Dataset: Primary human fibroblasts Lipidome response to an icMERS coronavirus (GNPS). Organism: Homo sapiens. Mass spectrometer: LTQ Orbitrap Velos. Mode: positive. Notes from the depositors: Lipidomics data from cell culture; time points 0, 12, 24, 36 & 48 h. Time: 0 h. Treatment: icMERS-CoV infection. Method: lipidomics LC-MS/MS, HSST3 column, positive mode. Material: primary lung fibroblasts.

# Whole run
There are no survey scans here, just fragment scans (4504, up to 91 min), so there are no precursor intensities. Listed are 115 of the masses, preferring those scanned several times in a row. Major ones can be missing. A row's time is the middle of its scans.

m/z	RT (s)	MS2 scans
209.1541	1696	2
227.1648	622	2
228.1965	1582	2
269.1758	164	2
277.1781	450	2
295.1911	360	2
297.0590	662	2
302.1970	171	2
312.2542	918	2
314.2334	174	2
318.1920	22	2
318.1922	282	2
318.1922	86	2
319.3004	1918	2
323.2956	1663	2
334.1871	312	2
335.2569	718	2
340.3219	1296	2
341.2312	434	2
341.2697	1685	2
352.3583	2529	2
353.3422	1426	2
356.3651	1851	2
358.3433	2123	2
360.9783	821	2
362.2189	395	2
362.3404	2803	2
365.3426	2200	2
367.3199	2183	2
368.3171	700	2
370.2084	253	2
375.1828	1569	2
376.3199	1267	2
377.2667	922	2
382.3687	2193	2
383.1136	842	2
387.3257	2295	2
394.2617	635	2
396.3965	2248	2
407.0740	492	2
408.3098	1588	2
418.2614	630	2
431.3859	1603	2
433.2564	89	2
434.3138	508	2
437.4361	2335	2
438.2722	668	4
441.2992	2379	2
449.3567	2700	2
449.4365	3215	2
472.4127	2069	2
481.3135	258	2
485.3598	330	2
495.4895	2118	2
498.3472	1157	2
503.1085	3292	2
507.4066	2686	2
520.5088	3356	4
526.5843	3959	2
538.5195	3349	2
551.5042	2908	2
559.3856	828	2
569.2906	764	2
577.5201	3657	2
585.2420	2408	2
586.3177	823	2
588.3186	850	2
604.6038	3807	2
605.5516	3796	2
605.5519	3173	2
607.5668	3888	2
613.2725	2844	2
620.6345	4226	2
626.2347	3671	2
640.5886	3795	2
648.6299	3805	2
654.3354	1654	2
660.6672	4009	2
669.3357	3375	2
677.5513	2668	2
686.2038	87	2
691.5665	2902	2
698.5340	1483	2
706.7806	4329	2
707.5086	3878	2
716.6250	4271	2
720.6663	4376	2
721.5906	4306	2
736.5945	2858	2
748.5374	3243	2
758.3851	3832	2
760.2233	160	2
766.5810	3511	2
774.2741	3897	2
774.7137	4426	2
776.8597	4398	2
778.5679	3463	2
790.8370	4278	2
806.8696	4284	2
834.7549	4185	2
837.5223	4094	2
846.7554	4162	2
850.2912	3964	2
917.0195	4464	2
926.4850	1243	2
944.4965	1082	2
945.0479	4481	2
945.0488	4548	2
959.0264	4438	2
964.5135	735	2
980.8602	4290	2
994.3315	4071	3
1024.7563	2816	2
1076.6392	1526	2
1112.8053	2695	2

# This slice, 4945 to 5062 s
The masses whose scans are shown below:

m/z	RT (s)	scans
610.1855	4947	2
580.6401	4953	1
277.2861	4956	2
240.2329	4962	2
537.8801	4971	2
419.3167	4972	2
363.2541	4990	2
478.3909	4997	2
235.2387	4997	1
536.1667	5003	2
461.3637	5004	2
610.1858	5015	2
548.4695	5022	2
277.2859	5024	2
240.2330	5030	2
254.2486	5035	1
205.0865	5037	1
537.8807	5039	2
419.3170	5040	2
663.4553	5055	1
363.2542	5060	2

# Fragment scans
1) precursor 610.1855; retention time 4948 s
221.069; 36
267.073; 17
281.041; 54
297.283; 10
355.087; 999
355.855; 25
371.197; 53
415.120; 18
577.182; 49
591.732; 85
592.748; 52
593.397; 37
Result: Likely siloxane background ion. This scan alone may not settle the call.

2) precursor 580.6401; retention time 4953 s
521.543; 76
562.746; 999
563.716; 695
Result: Tentative composition C39H82NO+.

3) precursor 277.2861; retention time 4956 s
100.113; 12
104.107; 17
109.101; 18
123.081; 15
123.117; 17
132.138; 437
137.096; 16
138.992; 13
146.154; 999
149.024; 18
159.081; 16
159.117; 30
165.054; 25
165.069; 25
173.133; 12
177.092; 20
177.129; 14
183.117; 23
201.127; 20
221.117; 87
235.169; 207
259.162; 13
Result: Fragments with one fitting formula: 146.154 C8H20NO+, 132.138 C7H18NO+.

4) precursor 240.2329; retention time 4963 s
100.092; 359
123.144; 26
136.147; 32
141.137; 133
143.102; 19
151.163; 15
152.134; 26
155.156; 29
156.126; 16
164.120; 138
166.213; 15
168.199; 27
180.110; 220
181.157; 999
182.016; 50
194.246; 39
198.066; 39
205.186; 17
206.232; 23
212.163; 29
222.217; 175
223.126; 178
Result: Tentative composition C15H30NO+. Some main peaks are unassigned, so the spectrum may be mixed.

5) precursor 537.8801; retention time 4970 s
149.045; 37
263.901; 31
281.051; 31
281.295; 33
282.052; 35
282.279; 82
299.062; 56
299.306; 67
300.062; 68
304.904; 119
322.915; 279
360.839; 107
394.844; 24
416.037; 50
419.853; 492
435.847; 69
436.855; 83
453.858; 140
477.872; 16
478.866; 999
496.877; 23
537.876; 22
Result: Likely inorganic or metal-containing ion.

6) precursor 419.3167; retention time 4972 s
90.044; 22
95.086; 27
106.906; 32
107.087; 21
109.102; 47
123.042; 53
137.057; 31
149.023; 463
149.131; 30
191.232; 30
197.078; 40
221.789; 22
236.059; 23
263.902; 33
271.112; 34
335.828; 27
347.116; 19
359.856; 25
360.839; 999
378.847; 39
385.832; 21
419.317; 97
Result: Likely formula C26H42O4 ([M+H]+, ion C26H43O4+). Some main peaks are unassigned, so the spectrum may be mixed.

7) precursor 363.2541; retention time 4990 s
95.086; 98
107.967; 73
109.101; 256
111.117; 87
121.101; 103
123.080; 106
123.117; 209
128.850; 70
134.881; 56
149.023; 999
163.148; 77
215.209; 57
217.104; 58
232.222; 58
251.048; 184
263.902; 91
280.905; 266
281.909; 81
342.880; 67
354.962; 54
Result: Likely formula C22H34O4 ([M+H]+, ion C22H35O4+). Likely class: Benzene and substituted derivatives.
Peak assignments:
  163.148 C12H19+
  149.023 C8H5O3+
  123.117 C9H15+
  123.080 C8H11O+
  121.101 C9H13+
  111.117 C8H15+
  109.101 C8H13+
  95.086 C7H11+
Possible structures for C22H34O4 [M+H]+ (probability):
  Diheptyl phthalate, CCCCCCCOC(=O)c1ccccc1C(=O)OCCCCCCC 0.21
  Diisoheptyl phthalate, CC(C)CCCCOC(=O)c1ccccc1C(=O)OCCCCC(C)C 0.05
  2-tetradecoxycarbonylbenzoic acid, CCCCCCCCCCCCCCOC(=O)c1ccccc1C(=O)O 0.03
  other 0.71

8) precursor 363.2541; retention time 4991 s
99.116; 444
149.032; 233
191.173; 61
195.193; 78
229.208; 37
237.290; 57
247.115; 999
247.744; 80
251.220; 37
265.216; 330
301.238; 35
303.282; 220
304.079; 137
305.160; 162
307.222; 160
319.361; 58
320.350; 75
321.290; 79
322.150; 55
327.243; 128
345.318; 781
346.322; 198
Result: Tentative composition C22H35O4+. Some main peaks are unassigned, so the spectrum may be mixed.

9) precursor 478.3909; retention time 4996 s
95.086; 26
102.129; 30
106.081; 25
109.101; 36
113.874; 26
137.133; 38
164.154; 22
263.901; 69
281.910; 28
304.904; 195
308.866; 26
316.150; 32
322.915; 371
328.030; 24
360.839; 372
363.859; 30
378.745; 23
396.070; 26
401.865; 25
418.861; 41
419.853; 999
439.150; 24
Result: Tentative composition C29H52NO4+. This scan alone may not settle the call. Some main peaks are unassigned, so the spectrum may be mixed.

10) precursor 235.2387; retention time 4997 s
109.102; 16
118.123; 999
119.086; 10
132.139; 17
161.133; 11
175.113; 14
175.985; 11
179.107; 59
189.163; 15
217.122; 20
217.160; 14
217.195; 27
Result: Composition C12H31N2O2+; not identified further.
Peak assignments:
  118.123 C6H16NO+

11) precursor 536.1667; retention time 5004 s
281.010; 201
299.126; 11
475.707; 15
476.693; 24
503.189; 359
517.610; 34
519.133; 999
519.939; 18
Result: Likely siloxane background ion. This scan alone may not settle the call.

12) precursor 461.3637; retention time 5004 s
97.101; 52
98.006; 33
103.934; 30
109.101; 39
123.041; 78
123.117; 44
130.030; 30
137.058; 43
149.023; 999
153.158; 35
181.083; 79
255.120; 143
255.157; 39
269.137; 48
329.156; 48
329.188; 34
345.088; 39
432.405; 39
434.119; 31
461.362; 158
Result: Likely formula C29H48O4 ([M+H]+, ion C29H49O4+). Likely class: Benzene and substituted derivatives. This scan alone may not settle the call.
Peak assignments:
  461.362 precursor
  149.023 C8H5O3+
  123.117 C9H15+
  97.101 C7H13+
Possible structures for C29H48O4 [M+H]+ (probability):
  1-O-decyl 2-O-undecyl benzene-1,2-dicarboxylate, CCCCCCCCCCCOC(=O)c1ccccc1C(=O)OCCCCCCCCCC 0.22
  CCCCCCCCCCCCCCOC(=O)c1ccccc1C(=O)OC(C(C)C)C(C)C 0.04
  2-O-heptan-2-yl 1-O-tetradecyl benzene-1,2-dicarboxylate, CCCCCCCCCCCCCCOC(=O)c1ccccc1C(=O)OC(C)CCCCC 0.03
  1-O-decyl 2-O-(9-methyldecyl) benzene-1,2-dicarboxylate, CCCCCCCCCCOC(=O)c1ccccc1C(=O)OCCCCCCCCC(C)C 0.03
  other 0.68

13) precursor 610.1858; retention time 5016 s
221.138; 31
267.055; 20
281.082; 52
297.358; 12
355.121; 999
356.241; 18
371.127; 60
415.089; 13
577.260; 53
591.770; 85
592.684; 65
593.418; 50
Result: Likely siloxane background ion. This scan alone may not settle the call.

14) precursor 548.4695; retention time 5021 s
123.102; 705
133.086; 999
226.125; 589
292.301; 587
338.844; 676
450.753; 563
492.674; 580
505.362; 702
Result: Tentative composition C34H62NO4+. This scan alone may not settle the call.

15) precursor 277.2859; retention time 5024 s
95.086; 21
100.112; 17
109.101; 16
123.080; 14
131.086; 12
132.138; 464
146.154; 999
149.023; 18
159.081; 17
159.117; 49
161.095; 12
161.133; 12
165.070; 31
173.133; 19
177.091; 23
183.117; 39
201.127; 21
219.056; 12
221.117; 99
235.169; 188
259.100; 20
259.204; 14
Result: Fragments with one fitting formula: 146.154 C8H20NO+, 132.138 C7H18NO+.

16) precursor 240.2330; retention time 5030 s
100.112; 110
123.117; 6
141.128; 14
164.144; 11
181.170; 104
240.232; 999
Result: Tentative composition C15H30NO+.
Peak assignments:
  240.232 precursor
  141.128 C9H17O+ (C6H13N lost)
  123.117 C9H15+
  100.112 C6H14N+

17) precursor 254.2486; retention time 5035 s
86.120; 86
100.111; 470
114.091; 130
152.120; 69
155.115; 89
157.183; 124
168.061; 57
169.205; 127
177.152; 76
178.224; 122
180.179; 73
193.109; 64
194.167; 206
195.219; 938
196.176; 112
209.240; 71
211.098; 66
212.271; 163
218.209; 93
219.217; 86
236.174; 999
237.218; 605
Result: Tentative composition C16H32NO+. Some main peaks are unassigned, so the spectrum may be mixed.

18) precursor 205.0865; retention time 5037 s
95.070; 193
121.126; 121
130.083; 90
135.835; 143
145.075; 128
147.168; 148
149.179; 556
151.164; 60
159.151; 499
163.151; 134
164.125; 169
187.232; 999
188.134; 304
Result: Tentative composition C12H13O3+. This scan alone may not settle the call. Some main peaks are unassigned, so the spectrum may be mixed.

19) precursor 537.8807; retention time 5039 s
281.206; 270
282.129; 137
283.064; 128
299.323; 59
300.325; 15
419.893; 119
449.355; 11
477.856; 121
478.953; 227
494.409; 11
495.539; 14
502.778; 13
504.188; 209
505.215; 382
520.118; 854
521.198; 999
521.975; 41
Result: Likely inorganic or metal-containing ion. This scan alone may not settle the call.

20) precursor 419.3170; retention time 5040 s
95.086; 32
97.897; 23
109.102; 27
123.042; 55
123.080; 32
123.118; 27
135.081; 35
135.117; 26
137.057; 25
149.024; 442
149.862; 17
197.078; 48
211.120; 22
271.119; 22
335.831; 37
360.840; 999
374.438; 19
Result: Likely formula C26H42O4 ([M+H]+, ion C26H43O4+). Some main peaks are unassigned, so the spectrum may be mixed.

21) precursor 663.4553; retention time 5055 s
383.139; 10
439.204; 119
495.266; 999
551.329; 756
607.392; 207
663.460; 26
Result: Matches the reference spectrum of Tris(2,4-di-tert-butylphenyl)phosphate. Formula C42H63O4P, ion [M+H]+, structure CC(C)(C)c1ccc(OP(=O)(Oc2ccc(C(C)(C)C)cc2C(C)(C)C)Oc2ccc(C(C)(C)C)cc2C(C)(C)C)c(C(C)(C)C)c1. (Organic acids and derivatives / Organic phosphoric acids and derivatives).
Peak assignments:
  663.460 precursor
  607.392 C38H56O4P+ (C4H8 lost)
  551.329 C34H48O4P+
  495.266 C30H40O4P+
  439.204 C26H32O4P+
  383.139 C22H24O4P+

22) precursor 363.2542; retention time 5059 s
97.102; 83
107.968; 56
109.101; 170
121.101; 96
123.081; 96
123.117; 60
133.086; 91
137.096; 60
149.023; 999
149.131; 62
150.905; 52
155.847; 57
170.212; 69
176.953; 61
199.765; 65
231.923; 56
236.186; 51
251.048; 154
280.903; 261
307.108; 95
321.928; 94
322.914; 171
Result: Likely formula C22H34O4 ([M+H]+, ion C22H35O4+). Likely class: Benzene and substituted derivatives.
Peak assignments:
  149.023 C8H5O3+
  137.096 C9H13O+
  123.117 C9H15+
  123.081 C8H11O+
  121.101 C9H13+
  109.101 C8H13+
  97.102 C7H13+
Possible structures for C22H34O4 [M+H]+ (probability):
  Diheptyl phthalate, CCCCCCCOC(=O)c1ccccc1C(=O)OCCCCCCC 0.21
  Diisoheptyl phthalate, CC(C)CCCCOC(=O)c1ccccc1C(=O)OCCCCC(C)C 0.05
  2-tetradecoxycarbonylbenzoic acid, CCCCCCCCCCCCCCOC(=O)c1ccccc1C(=O)O 0.03
  other 0.71

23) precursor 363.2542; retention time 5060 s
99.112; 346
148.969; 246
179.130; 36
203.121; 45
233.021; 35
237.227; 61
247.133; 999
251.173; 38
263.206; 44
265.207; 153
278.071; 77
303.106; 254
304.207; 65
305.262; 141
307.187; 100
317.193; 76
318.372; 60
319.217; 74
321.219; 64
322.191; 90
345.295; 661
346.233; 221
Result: Tentative composition C22H35O4+. Some main peaks are unassigned, so the spectrum may be mixed.

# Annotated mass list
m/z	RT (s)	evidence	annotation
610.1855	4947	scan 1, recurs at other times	probably a siloxane background ion (perhaps background, or a peak's tail)
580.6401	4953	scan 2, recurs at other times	tentatively C39H82NO+ (perhaps background, or a peak's tail)
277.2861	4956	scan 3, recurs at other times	unlabelled (perhaps background, or a peak's tail)
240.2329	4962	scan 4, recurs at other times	tentatively C15H30NO+ (the spectrum may be mixed) (perhaps background, or a peak's tail)
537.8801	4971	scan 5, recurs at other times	probably an inorganic or metal-containing ion (perhaps background, or a peak's tail)
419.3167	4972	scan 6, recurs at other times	probably C26H42O4 [M+H]+ (the spectrum may be mixed) (perhaps background, or a peak's tail)
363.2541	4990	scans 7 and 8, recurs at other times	probably C22H34O4 [M+H]+ (perhaps background, or a peak's tail)
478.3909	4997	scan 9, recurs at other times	tentatively C29H52NO4+ (the spectrum may be mixed) (perhaps background, or a peak's tail)
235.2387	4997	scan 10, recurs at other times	C12H31N2O2+ (perhaps background, or a peak's tail)
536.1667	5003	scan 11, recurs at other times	probably a siloxane background ion (perhaps background, or a peak's tail)
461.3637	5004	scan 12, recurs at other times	probably C29H48O4 [M+H]+ (perhaps background, or a peak's tail)
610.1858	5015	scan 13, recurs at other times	probably a siloxane background ion (perhaps background, or a peak's tail)
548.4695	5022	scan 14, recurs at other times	tentatively C34H62NO4+ (perhaps background, or a peak's tail)
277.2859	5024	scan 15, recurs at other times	unlabelled (perhaps background, or a peak's tail)
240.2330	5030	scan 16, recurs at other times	tentatively C15H30NO+ (perhaps background, or a peak's tail)
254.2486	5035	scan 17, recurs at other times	tentatively C16H32NO+ (the spectrum may be mixed) (perhaps background, or a peak's tail)
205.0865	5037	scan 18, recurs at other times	tentatively C12H13O3+ (the spectrum may be mixed) (perhaps background, or a peak's tail)
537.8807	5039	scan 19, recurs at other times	probably an inorganic or metal-containing ion (perhaps background, or a peak's tail)
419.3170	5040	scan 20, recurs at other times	probably C26H42O4 [M+H]+ (the spectrum may be mixed) (perhaps background, or a peak's tail)
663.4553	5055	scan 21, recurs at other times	putatively Tris(2,4-di-tert-butylphenyl)phosphate, C42H63O4P [M+H]+, usually a lab contaminant (perhaps background, or a peak's tail)
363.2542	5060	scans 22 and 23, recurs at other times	probably C22H34O4 [M+H]+ (perhaps background, or a peak's tail)